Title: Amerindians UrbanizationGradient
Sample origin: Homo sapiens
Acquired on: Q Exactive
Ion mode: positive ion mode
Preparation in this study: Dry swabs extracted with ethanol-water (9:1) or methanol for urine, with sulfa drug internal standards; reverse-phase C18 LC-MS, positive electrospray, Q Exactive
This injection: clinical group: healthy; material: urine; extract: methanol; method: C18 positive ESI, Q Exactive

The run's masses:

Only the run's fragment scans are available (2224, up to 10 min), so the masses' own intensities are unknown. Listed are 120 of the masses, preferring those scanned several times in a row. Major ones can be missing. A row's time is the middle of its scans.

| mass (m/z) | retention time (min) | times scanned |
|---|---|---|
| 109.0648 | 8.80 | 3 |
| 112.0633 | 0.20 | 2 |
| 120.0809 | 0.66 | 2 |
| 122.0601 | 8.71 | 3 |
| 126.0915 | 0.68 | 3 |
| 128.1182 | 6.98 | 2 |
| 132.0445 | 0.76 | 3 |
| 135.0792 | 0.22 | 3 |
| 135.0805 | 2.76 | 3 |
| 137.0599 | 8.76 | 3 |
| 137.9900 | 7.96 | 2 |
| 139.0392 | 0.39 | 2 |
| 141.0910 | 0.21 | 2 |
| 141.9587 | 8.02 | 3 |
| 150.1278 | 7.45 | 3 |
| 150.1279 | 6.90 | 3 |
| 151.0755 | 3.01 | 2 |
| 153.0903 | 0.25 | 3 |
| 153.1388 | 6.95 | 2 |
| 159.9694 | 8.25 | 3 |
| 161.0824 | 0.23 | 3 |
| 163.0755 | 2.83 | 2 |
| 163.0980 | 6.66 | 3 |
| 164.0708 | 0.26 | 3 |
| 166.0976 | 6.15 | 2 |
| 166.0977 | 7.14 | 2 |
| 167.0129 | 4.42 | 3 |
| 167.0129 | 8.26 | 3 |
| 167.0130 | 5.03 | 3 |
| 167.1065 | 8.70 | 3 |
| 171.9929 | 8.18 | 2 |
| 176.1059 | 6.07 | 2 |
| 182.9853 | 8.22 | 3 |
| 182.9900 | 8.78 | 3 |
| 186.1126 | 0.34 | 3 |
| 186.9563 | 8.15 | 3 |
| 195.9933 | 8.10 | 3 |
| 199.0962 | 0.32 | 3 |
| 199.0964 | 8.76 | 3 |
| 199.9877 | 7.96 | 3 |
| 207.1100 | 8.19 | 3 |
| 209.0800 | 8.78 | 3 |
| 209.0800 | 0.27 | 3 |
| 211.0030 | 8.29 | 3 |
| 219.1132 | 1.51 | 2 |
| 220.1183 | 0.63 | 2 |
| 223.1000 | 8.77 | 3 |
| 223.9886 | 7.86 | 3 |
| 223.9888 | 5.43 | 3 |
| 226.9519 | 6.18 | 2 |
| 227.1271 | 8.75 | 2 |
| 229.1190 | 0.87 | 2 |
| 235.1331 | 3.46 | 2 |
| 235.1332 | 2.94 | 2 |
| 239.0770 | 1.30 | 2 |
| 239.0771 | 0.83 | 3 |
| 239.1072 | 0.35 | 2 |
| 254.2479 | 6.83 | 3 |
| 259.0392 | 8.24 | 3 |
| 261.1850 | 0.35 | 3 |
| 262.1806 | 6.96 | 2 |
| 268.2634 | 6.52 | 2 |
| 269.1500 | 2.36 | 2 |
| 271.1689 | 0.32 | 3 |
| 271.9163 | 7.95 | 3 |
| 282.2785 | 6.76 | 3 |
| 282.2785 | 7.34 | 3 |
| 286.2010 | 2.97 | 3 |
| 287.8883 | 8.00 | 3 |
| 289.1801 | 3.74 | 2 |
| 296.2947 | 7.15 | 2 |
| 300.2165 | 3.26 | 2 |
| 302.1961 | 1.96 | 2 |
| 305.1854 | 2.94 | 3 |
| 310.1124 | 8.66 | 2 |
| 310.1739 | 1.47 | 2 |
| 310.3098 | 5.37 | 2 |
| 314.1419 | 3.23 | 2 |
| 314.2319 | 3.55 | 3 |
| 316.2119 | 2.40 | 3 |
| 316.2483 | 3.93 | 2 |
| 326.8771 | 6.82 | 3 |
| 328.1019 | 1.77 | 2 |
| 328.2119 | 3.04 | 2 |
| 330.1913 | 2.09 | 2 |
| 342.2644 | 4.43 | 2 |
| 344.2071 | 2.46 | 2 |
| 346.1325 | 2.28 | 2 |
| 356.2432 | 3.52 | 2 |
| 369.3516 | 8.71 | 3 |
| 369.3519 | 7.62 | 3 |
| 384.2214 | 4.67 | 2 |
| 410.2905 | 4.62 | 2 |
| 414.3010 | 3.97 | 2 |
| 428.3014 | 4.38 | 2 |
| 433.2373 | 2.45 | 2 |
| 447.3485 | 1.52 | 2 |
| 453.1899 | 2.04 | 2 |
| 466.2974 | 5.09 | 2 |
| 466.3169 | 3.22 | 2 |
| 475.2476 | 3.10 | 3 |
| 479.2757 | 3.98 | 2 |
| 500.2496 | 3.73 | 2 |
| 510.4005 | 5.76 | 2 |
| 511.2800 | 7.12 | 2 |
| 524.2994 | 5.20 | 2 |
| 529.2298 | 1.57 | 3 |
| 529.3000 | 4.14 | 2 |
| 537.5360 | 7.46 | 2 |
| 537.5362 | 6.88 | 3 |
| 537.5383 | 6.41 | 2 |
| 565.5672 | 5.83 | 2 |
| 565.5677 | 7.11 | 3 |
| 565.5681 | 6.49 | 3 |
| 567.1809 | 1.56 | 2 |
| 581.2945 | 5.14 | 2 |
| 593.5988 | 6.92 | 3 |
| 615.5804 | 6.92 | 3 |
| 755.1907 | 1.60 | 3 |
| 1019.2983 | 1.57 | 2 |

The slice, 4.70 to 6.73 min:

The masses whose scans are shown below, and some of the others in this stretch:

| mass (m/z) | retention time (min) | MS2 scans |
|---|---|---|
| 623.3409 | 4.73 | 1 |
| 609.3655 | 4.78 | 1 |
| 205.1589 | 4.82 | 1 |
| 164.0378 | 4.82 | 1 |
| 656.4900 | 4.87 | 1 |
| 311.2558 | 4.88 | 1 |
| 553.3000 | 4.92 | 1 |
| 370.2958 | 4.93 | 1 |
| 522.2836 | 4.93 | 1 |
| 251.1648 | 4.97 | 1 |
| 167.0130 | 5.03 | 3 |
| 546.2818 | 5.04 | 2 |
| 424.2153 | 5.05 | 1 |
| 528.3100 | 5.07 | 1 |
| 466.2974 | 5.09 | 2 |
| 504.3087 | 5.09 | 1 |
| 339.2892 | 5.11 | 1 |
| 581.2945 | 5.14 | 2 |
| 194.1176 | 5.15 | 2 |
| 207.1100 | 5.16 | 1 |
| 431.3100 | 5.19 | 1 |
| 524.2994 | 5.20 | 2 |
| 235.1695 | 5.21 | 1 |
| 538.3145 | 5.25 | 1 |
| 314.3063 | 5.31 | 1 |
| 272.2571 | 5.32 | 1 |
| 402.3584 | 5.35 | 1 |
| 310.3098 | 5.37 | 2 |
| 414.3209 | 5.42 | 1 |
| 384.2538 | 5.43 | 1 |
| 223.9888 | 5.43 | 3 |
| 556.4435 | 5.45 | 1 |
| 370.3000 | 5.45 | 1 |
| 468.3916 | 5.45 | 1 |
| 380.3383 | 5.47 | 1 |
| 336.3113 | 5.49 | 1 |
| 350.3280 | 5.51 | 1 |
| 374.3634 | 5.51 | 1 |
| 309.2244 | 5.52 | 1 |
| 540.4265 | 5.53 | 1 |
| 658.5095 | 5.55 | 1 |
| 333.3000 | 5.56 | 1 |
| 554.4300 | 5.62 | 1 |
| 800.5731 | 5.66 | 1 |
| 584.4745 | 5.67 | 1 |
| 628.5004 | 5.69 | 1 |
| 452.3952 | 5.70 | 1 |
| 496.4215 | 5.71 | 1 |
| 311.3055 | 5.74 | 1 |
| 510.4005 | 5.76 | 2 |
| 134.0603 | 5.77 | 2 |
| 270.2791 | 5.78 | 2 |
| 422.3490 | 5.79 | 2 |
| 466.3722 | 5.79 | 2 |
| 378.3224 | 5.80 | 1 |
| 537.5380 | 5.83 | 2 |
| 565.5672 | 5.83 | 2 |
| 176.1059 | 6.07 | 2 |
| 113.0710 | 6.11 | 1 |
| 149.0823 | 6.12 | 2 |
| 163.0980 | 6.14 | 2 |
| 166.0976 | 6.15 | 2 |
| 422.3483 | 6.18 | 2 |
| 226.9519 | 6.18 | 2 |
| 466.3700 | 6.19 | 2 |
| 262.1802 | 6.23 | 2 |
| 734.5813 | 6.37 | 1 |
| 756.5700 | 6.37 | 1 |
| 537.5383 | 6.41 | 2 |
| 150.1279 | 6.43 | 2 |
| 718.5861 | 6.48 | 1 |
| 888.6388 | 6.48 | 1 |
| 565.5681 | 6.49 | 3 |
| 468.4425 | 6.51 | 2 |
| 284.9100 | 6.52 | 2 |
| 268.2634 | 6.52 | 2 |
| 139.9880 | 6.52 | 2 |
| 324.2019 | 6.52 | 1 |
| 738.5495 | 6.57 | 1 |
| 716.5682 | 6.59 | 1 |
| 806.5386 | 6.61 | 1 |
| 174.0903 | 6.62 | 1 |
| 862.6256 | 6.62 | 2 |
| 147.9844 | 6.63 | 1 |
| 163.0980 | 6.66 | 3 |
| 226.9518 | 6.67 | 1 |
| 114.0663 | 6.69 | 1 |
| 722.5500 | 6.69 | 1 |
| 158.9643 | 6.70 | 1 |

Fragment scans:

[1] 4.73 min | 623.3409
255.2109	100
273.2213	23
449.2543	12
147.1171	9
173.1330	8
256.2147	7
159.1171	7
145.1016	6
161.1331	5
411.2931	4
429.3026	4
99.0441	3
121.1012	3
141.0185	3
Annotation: C33H51O11+; most likely C33H50O11 as [M+H]+. No structure assigned. Estimated probability 0.95. Class: Steroids and steroid derivatives.
Assigned peaks: 145.1016 C11H13+; 147.1171 C11H15+; 159.1171 C12H15+; 161.1331 C12H17+; 173.1330 C13H17+; 255.2109 C19H27+; 273.2213 C19H29O+; 449.2543 C25H37O7+
Chance of each structure for C33H50O11 [M+H]+: CC1C2C(CC3C4CCC5CC(OC6OC(C(=O)O)C(O)C(O)C6O)CCC5(C)C4CCC32C)OC12CCC(C(=O)O)CO2 (in silico) (0.14); other (0.86)

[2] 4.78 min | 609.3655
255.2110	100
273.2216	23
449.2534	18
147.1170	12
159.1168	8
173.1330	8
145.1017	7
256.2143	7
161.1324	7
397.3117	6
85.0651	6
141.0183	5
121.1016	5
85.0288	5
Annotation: C33H53O10+; most likely C33H52O10 as [M+H]+. No structure assigned. Estimated probability 0.97. Class: Steroids and steroid derivatives.
Assigned peaks: 85.0288 C4H5O2+; 85.0651 C5H9O+; 121.1016 C9H13+; 141.0183 C6H5O4+; 145.1017 C11H13+; 147.1170 C11H15+; 159.1168 C12H15+; 161.1324 C12H17+; 173.1330 C13H17+; 255.2110 C19H27+; 273.2216 C19H29O+; 397.3117 C27H41O2+; 449.2534 C25H37O7+

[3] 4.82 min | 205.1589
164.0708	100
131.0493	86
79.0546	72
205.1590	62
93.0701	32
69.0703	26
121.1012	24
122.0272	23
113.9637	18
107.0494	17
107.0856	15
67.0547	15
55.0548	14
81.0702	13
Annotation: Ion formula C14H21O+; adduct and structure open. May be an in-source fragment.

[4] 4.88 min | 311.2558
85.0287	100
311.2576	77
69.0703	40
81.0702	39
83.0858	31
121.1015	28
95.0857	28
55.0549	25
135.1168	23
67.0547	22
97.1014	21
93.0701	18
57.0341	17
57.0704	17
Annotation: Fragments with one fitting formula: 97.1014 C7H13+, 95.0857 C7H11+, 93.0701 C7H9+, 85.0287 C4H5O2+, 83.0858 C6H11+, 81.0702 C6H9+, 69.0703 C5H9+, 67.0547 C5H7+, 57.0704 C4H9+, 57.0341 C3H5O+, 55.0549 C4H7+.

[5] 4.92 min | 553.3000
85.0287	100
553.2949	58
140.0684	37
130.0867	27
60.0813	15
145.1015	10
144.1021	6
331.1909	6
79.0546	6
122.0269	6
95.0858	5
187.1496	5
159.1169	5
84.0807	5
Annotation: Fragments with one fitting formula: 159.1169 C12H15+, 145.1015 C11H13+, 144.1021 C7H14NO2+, 130.0867 C6H12NO2+, 95.0858 C7H11+, 85.0287 C4H5O2+, 84.0807 C5H10N+, 79.0546 C6H7+, 60.0813 C3H10N+.

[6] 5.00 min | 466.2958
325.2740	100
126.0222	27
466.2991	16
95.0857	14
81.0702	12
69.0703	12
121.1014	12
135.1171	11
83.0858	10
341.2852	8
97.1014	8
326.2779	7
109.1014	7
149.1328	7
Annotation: Ion formula C22H45NO7P+; adduct and structure open. Estimated probability 1.00. Class: Glycerophospholipids.
Assigned peaks: 69.0703 C5H9+; 81.0702 C6H9+; 83.0858 C6H11+; 95.0857 C7H11+; 97.1014 C7H13+; 109.1014 C8H13+; 121.1014 C9H13+; 135.1171 C10H15+; 149.1328 C11H17+; 325.2740 C20H37O3+

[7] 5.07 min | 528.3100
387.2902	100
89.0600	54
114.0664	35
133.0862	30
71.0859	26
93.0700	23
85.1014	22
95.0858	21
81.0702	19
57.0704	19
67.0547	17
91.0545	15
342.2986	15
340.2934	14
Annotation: lysophosphatidylethanolamine; LPE 22:5; C27H46NO7P; [M+H]+. The chain is known only by its carbons and double bonds.
Assigned peaks: 57.0704 C4H9+; 67.0547 C5H7+; 71.0859 C5H11+; 81.0702 C6H9+; 85.1014 C6H13+; 91.0545 C7H7+; 93.0700 C7H9+; 95.0858 C7H11+; 387.2902 C25H39O3+

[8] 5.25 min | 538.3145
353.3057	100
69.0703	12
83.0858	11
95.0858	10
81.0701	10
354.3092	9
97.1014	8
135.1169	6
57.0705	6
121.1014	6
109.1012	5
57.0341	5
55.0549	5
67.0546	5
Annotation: Ion formula C25H49NO9P+; adduct and structure open. Estimated probability 0.97.
Assigned peaks: 55.0549 C4H7+; 57.0341 C3H5O+; 57.0705 C4H9+; 67.0546 C5H7+; 69.0703 C5H9+; 81.0701 C6H9+; 83.0858 C6H11+; 95.0858 C7H11+; 97.1014 C7H13+; 109.1012 C8H13+; 121.1014 C9H13+; 135.1169 C10H15+; 353.3057 C22H41O3+

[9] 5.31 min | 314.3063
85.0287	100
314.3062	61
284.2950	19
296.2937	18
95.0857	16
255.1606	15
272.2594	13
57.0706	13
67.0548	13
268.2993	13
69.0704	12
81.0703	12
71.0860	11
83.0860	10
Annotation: Best ion formula, uncertain: C19H40NO2+. Estimated probability 0.87.
Assigned peaks: 57.0706 C4H9+; 67.0548 C5H7+; 69.0704 C5H9+; 71.0860 C5H11+; 81.0703 C6H9+; 83.0860 C6H11+; 85.0287 C4H5O2+; 95.0857 C7H11+; 268.2993 C18H38N+; 272.2594 C16H34NO2+; 284.2950 C18H38NO+; 314.3062 C19H40NO2+ precursor

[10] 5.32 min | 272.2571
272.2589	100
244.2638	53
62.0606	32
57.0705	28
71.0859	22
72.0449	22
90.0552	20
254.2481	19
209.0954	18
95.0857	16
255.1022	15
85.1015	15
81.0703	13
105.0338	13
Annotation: NAE 14:0, C16H33NO2, [M+H]+; N-acylethanolamine by its class-specific fragments. The spectrum gives chain length, not branching or attachment site.
Assigned peaks: 57.0705 C4H9+; 62.0606 C2H8NO+; 71.0859 C5H11+; 72.0449 C3H6NO+; 81.0703 C6H9+; 85.1015 C6H13+; 90.0552 C3H8NO2+; 95.0857 C7H11+; 244.2638 C15H34NO+; 254.2481 C16H32NO+; 272.2589 C16H34NO2+ precursor

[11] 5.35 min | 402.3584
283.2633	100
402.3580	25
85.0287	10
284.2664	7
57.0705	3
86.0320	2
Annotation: [M]+ of C23H48NO4; a weak lead is 2-hexadecanoyloxyethyl-bis(2-hydroxyethyl)-methylazanium, CCCCCCCCCCCCCCCC(=O)OCC[N+](C)(CCO)CCO or something close to it. Estimated probability 0.69.
Assigned peaks: 85.0287 C4H5O2+; 283.2633 C18H35O2+; 402.3580 C23H48NO4+ precursor

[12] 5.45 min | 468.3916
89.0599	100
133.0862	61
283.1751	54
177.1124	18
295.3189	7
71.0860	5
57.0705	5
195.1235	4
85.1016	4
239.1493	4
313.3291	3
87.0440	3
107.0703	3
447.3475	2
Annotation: C24H54NO7+; most likely C24H50O7 as [M+NH4]+. No structure assigned. Estimated probability 0.90.
Assigned peaks: 57.0705 C4H9+; 71.0860 C5H11+; 85.1016 C6H13+; 195.1235 C8H19O5+; 283.1751 C12H27O7+
Chance of each structure for C24H50O7 [M+NH4]+: Hexaethylene glycol monododecyl ether, CCCCCCCCCCCCOCCOCCOCCOCCOCCOCCO (0.15); CCCCCCCCCCC(C)OCCOCCOCCOCCOCCOCCO (in silico) (0.05); CCCCCCCC(CCCC)OCCOCCOCCOCCOCCOCCO (0.04); other (0.76)

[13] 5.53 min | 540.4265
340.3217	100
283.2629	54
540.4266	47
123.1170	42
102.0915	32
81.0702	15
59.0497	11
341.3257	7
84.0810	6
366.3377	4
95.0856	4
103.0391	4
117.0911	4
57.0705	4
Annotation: C31H58NO6+; most likely C31H57NO6 as [M+H]+. No structure assigned. Estimated probability 0.95. Class: Fatty Acyls.
Assigned peaks: 59.0497 C3H7O+; 81.0702 C6H9+; 84.0810 C5H10N+; 95.0856 C7H11+; 102.0915 C5H12NO+; 103.0391 C4H7O3+; 123.1170 C9H15+; 283.2629 C18H35O2+; 340.3217 C21H42NO2+; 366.3377 C23H44NO2+; 540.4266 C31H58NO6+ precursor
Chance of each structure for C31H57NO6 [M+H]+: CCCCCCCCCCCCCCCC(=O)OCCN1C(C)(C)CC(OC(=O)CCC(=O)O)CC1(C)C (in silico) (0.23); other (0.77)

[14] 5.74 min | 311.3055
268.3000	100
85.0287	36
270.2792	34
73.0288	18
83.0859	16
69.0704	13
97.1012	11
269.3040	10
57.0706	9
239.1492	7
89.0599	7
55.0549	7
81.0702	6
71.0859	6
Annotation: Best ion formula, uncertain: C19H39N2O+. Another ion of the same compound would help confirm this. Estimated probability 0.55.
Assigned peaks: 55.0549 C4H7+; 57.0706 C4H9+; 69.0704 C5H9+; 71.0859 C5H11+; 81.0702 C6H9+; 83.0859 C6H11+; 97.1012 C7H13+; 268.3000 C18H38N+; 270.2792 C17H36NO+

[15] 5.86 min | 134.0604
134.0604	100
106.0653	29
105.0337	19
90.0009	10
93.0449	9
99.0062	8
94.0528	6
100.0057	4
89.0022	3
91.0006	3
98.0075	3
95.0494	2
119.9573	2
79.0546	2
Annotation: C8H8NO+; most likely C8H7NO as [M+H]+. No structure assigned. Estimated probability 0.72.
Assigned peaks: 79.0546 C6H7+; 105.0337 C7H5O+; 106.0653 C7H8N+; 134.0604 C8H8NO+ precursor
Chance of each structure for C8H7NO [M+H]+: 2-Oxindole, O=C1Cc2ccccc2N1 (0.31); Isoindolin-1-one, OC1=NCc2ccccc21 (0.10); 3-hydroxyindole, Oc1c[nH]c2ccccc12 (0.09); other (0.50)

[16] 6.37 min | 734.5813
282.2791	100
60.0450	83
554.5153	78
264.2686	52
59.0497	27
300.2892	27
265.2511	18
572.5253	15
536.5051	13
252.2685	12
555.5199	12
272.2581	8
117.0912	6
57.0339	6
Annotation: C40H80NO10+; most likely C40H79NO10 as [M+H]+. No structure assigned. Estimated probability 0.99.
Assigned peaks: 57.0339 C3H5O+; 59.0497 C3H7O+; 60.0450 C2H6NO+; 117.0912 C6H13O2+; 252.2685 C17H34N+; 264.2686 C18H34N+; 272.2581 C16H34NO2+; 282.2791 C18H36NO+; 300.2892 C18H38NO2+; 536.5051 C34H66NO3+; 554.5153 C34H68NO4+; 572.5253 C34H70NO5+

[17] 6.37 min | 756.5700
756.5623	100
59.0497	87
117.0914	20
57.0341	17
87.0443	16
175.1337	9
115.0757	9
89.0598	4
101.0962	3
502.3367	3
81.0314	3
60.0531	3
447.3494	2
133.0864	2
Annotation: Fragments with one fitting formula: 117.0914 C6H13O2+, 115.0757 C6H11O2+, 87.0443 C4H7O2+, 59.0497 C3H7O+, 57.0341 C3H5O+.

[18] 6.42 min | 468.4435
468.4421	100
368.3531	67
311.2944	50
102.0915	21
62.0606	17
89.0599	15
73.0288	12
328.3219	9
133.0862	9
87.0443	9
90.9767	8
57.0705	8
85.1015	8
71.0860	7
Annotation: C29H58NO3+; most likely C29H57NO3 as [M+H]+. No structure assigned. Estimated probability 0.92.
Assigned peaks: 57.0705 C4H9+; 62.0606 C2H8NO+; 71.0860 C5H11+; 73.0288 C3H5O2+; 85.1015 C6H13+; 87.0443 C4H7O2+; 102.0915 C5H12NO+; 311.2944 C20H39O2+; 328.3219 C20H42NO2+; 368.3531 C23H46NO2+; 468.4421 C29H58NO3+ precursor
Chance of each structure for C29H57NO3 [M+H]+: CCCCCCCCCCCCCCCCCC(=O)OCCN1C(C)(C)CC(O)CC1(C)C (0.51); other (0.49)

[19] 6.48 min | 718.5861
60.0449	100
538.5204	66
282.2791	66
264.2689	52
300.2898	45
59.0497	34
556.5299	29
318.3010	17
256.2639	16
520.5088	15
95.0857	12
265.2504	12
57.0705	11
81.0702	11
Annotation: C40H80NO9+; most likely C40H79NO9 as [M+H]+. No structure assigned. Estimated probability 0.97. Class: Fatty Acyls.
Assigned peaks: 57.0705 C4H9+; 59.0497 C3H7O+; 60.0449 C2H6NO+; 81.0702 C6H9+; 95.0857 C7H11+; 256.2639 C16H34NO+; 264.2689 C18H34N+; 282.2791 C18H36NO+; 300.2898 C18H38NO2+; 318.3010 C18H40NO3+; 520.5088 C34H66NO2+; 538.5204 C34H68NO3+; 556.5299 C34H70NO4+

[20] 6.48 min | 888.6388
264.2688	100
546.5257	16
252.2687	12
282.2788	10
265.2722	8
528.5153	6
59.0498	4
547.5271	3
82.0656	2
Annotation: C48H90NO13+; most likely C48H89NO13 as [M+H]+. No structure assigned. Estimated probability 0.96. Class: Sphingolipids.
Assigned peaks: 59.0498 C3H7O+; 252.2687 C17H34N+; 264.2688 C18H34N+; 282.2788 C18H36NO+; 528.5153 C36H66NO+; 546.5257 C36H68NO2+

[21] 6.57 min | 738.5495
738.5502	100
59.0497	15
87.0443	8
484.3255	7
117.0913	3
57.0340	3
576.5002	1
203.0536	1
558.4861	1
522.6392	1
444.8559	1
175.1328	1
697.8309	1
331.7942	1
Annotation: Likely the lipid HexCer 34:1;O3 (C40H77NO9, [M+Na]+). Another ion of the same compound would help confirm this. Estimated probability 0.84.
Assigned peaks: 57.0340 C3H5O+; 59.0497 C3H7O+; 87.0443 C4H7O2+; 117.0913 C6H13O2+; 203.0536 C6H12NaO6+; 558.4861 C34H65NNaO3+; 576.5002 C36H66NO4+; 738.5502 C40H77NNaO9+ precursor

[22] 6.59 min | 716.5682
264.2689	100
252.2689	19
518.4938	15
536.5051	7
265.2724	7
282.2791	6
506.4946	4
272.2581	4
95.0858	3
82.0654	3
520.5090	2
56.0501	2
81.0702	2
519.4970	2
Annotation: Elutes with scan 21, and the two masses fit one molecule, C40H77NO9, as [M+Na]+ there and [M+H]+ here. Likely the lipid HexCer 34:1;O3 (C40H77NO9, [M+H]+). Estimated probability 0.73.
Assigned peaks: 252.2689 C17H34N+; 264.2689 C18H34N+; 282.2791 C18H36NO+; 518.4938 C34H64NO2+; 536.5051 C34H66NO3+

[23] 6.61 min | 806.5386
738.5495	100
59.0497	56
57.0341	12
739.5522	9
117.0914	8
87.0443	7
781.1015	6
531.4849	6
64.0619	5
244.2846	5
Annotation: Fragments with one fitting formula: 117.0914 C6H13O2+, 87.0443 C4H7O2+, 59.0497 C3H7O+, 57.0341 C3H5O+.

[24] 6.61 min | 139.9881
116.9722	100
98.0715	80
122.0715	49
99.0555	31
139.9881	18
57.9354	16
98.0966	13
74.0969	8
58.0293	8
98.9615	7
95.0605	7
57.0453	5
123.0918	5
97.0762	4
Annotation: Reads as inorganic or metal-containing ion. This scan alone may not settle the call. Estimated probability 0.78.

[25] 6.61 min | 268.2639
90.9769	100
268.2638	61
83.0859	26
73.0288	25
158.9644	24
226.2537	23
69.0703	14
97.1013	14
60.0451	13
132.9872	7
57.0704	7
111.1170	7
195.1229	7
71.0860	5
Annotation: Best ion formula, uncertain: C17H34NO+. This scan alone may not settle the call.

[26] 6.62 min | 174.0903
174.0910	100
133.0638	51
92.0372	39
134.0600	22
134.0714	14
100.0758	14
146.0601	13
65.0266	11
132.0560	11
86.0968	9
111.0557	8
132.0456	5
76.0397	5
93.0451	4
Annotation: Mass differences fit C2H4 to 146.0601. Fragments with one fitting formula: 134.0714 C7H8N3+, 100.0758 C5H10NO+, 86.0968 C5H12N+.

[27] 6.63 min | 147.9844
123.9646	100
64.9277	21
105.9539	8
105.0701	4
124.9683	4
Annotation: Reads as inorganic or metal-containing ion. Estimated probability 0.80.

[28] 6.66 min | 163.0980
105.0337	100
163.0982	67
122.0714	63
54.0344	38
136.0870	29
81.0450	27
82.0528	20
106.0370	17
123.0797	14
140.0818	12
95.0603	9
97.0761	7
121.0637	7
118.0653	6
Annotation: Ion formula C8H11N4+; adduct and structure open. Estimated probability 0.97.
Assigned peaks: 54.0344 C3H4N+; 81.0450 C4H5N2+; 95.0603 C5H7N2+; 97.0761 C5H9N2+; 122.0714 C6H8N3+; 123.0797 C6H9N3+•; 136.0870 C7H10N3+; 163.0982 C8H11N4+ precursor

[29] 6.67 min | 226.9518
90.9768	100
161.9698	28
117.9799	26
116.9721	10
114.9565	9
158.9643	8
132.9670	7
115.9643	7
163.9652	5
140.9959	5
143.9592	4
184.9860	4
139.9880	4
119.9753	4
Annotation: Reads as salt cluster ion. Estimated probability 0.80.

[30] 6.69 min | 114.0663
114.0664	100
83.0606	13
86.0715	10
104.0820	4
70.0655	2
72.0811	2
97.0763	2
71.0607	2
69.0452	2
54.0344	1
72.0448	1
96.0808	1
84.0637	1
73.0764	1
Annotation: C4H8N3O+; most likely C4H7N3O as [M+H]+. No structure assigned.

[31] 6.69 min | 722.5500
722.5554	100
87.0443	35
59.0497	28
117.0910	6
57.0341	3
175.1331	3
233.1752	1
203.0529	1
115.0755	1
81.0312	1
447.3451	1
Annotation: Fragments with one fitting formula: 117.0910 C6H13O2+, 87.0443 C4H7O2+, 59.0497 C3H7O+, 57.0341 C3H5O+.

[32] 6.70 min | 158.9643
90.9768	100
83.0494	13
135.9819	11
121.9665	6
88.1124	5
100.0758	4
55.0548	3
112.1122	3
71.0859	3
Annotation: Reads as salt cluster ion. Estimated probability 0.80.

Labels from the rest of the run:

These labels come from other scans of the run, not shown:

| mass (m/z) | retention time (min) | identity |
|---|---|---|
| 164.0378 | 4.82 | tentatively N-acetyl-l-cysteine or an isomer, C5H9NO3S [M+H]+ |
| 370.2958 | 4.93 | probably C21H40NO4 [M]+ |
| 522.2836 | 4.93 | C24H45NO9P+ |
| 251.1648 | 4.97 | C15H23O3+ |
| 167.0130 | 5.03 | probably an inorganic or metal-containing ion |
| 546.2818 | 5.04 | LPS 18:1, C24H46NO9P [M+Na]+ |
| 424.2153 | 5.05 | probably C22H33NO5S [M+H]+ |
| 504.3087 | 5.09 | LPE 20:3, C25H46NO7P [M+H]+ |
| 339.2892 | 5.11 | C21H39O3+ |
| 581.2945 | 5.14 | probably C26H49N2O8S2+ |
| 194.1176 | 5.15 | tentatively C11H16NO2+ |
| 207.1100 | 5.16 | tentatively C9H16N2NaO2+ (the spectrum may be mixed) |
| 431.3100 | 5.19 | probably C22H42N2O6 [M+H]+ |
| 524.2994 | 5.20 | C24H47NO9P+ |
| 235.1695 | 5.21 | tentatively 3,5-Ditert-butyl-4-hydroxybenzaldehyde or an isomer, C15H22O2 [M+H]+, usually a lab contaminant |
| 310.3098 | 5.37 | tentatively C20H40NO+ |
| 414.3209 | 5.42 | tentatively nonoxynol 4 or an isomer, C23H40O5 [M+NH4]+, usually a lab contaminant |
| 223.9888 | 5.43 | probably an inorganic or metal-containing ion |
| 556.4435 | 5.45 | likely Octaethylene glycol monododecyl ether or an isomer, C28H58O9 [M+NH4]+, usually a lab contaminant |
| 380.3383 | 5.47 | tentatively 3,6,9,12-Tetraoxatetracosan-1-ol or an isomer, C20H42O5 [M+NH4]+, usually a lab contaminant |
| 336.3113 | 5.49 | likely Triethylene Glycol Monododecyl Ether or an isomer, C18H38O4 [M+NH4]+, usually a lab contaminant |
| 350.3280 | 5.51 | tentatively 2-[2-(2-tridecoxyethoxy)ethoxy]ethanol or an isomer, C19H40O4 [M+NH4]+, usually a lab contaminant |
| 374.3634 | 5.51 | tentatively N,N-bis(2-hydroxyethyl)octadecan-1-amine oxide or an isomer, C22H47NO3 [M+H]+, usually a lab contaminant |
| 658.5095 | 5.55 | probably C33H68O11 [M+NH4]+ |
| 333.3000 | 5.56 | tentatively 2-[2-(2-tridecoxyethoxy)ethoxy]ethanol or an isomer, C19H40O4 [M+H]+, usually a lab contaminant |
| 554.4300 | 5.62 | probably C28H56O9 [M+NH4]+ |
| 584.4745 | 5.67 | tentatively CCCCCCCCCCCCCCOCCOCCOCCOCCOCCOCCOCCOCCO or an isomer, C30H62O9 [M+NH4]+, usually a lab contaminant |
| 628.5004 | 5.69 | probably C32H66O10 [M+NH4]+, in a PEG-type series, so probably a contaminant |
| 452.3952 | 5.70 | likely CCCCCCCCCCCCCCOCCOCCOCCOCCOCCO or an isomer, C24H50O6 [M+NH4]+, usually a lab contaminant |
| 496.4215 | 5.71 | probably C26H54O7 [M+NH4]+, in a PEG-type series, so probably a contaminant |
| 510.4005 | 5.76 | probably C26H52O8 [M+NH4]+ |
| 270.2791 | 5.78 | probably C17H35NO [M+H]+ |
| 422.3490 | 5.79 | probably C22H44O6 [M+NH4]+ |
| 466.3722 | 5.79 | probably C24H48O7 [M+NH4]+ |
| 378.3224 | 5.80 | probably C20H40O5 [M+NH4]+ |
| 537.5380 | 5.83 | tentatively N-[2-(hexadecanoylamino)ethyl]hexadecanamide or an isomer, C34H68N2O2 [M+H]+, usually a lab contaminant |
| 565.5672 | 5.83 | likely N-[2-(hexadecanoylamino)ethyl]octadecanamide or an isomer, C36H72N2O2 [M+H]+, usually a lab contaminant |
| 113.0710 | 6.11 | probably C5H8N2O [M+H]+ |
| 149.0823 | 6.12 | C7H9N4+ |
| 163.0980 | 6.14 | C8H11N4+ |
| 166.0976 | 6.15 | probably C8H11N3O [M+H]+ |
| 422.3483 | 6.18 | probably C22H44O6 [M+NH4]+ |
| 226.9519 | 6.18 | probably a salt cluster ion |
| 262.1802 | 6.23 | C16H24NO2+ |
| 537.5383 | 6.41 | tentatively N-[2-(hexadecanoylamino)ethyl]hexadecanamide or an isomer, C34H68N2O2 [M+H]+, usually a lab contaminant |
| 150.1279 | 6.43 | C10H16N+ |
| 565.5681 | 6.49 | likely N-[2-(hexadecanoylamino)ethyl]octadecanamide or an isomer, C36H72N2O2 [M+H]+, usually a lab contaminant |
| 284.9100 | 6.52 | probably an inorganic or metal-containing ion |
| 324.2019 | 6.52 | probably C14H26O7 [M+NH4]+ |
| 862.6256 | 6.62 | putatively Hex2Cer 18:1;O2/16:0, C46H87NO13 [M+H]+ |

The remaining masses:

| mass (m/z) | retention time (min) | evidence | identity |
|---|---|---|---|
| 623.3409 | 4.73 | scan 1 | probably C33H50O11 [M+H]+ |
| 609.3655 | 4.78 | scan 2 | probably C33H52O10 [M+H]+ |
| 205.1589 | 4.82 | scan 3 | probably C14H21O+ |
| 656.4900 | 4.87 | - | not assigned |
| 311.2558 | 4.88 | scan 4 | not assigned |
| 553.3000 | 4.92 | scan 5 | not assigned |
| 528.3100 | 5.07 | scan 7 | LPE 22:5, C27H46NO7P [M+H]+ |
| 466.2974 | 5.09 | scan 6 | C22H45NO7P+ |
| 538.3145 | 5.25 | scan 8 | C25H49NO9P+ |
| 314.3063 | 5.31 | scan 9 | tentatively C19H40NO2+ |
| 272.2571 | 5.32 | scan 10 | NAE 14:0, C16H33NO2 [M+H]+ |
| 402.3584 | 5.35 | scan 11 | tentatively 2-hexadecanoyloxyethyl-bis(2-hydroxyethyl)-methylazanium or an isomer, C23H48NO4 [M]+, usually a lab contaminant |
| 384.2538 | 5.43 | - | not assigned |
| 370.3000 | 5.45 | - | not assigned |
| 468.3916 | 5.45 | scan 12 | probably C24H50O7 [M+NH4]+, in a PEG-type series, so probably a contaminant |
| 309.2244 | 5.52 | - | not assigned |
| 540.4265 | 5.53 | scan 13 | probably C31H57NO6 [M+H]+ |
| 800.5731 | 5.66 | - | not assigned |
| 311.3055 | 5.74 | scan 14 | tentatively C19H39N2O+ |
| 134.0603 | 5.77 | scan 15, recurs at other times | probably C8H7NO [M+H]+ (perhaps background, or a peak's tail) |
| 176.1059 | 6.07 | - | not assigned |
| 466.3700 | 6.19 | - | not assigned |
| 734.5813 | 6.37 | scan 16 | probably C40H79NO10 [M+H]+ |
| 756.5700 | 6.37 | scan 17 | not assigned |
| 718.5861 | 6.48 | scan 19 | probably C40H79NO9 [M+H]+ |
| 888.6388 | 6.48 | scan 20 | probably C48H89NO13 [M+H]+ |
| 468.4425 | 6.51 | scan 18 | probably C29H57NO3 [M+H]+ |
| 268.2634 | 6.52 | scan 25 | tentatively C17H34NO+ |
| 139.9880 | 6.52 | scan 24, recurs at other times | probably an inorganic or metal-containing ion (perhaps background, or a peak's tail) |
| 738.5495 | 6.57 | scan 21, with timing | probably [M+Na]+ of the molecule that gives 716.5682 (likely HexCer 34:1;O3) |
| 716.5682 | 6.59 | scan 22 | likely HexCer 34:1;O3, C40H77NO9 [M+H]+ |
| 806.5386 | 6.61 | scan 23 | not assigned |
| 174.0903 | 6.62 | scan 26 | not assigned |
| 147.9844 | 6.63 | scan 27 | probably an inorganic or metal-containing ion |
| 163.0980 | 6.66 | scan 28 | C8H11N4+ |
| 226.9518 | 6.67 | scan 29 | probably a salt cluster ion |
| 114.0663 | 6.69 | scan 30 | probably C4H7N3O [M+H]+ |
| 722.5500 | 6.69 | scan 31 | not assigned |
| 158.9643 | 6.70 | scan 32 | probably a salt cluster ion |

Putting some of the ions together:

- At 6.59 min, 2 masses probably come from one molecule, likely HexCer 34:1;O3 (C40H77NO9): 716.5682 [M+H]+ and 738.5495 [M+Na]+.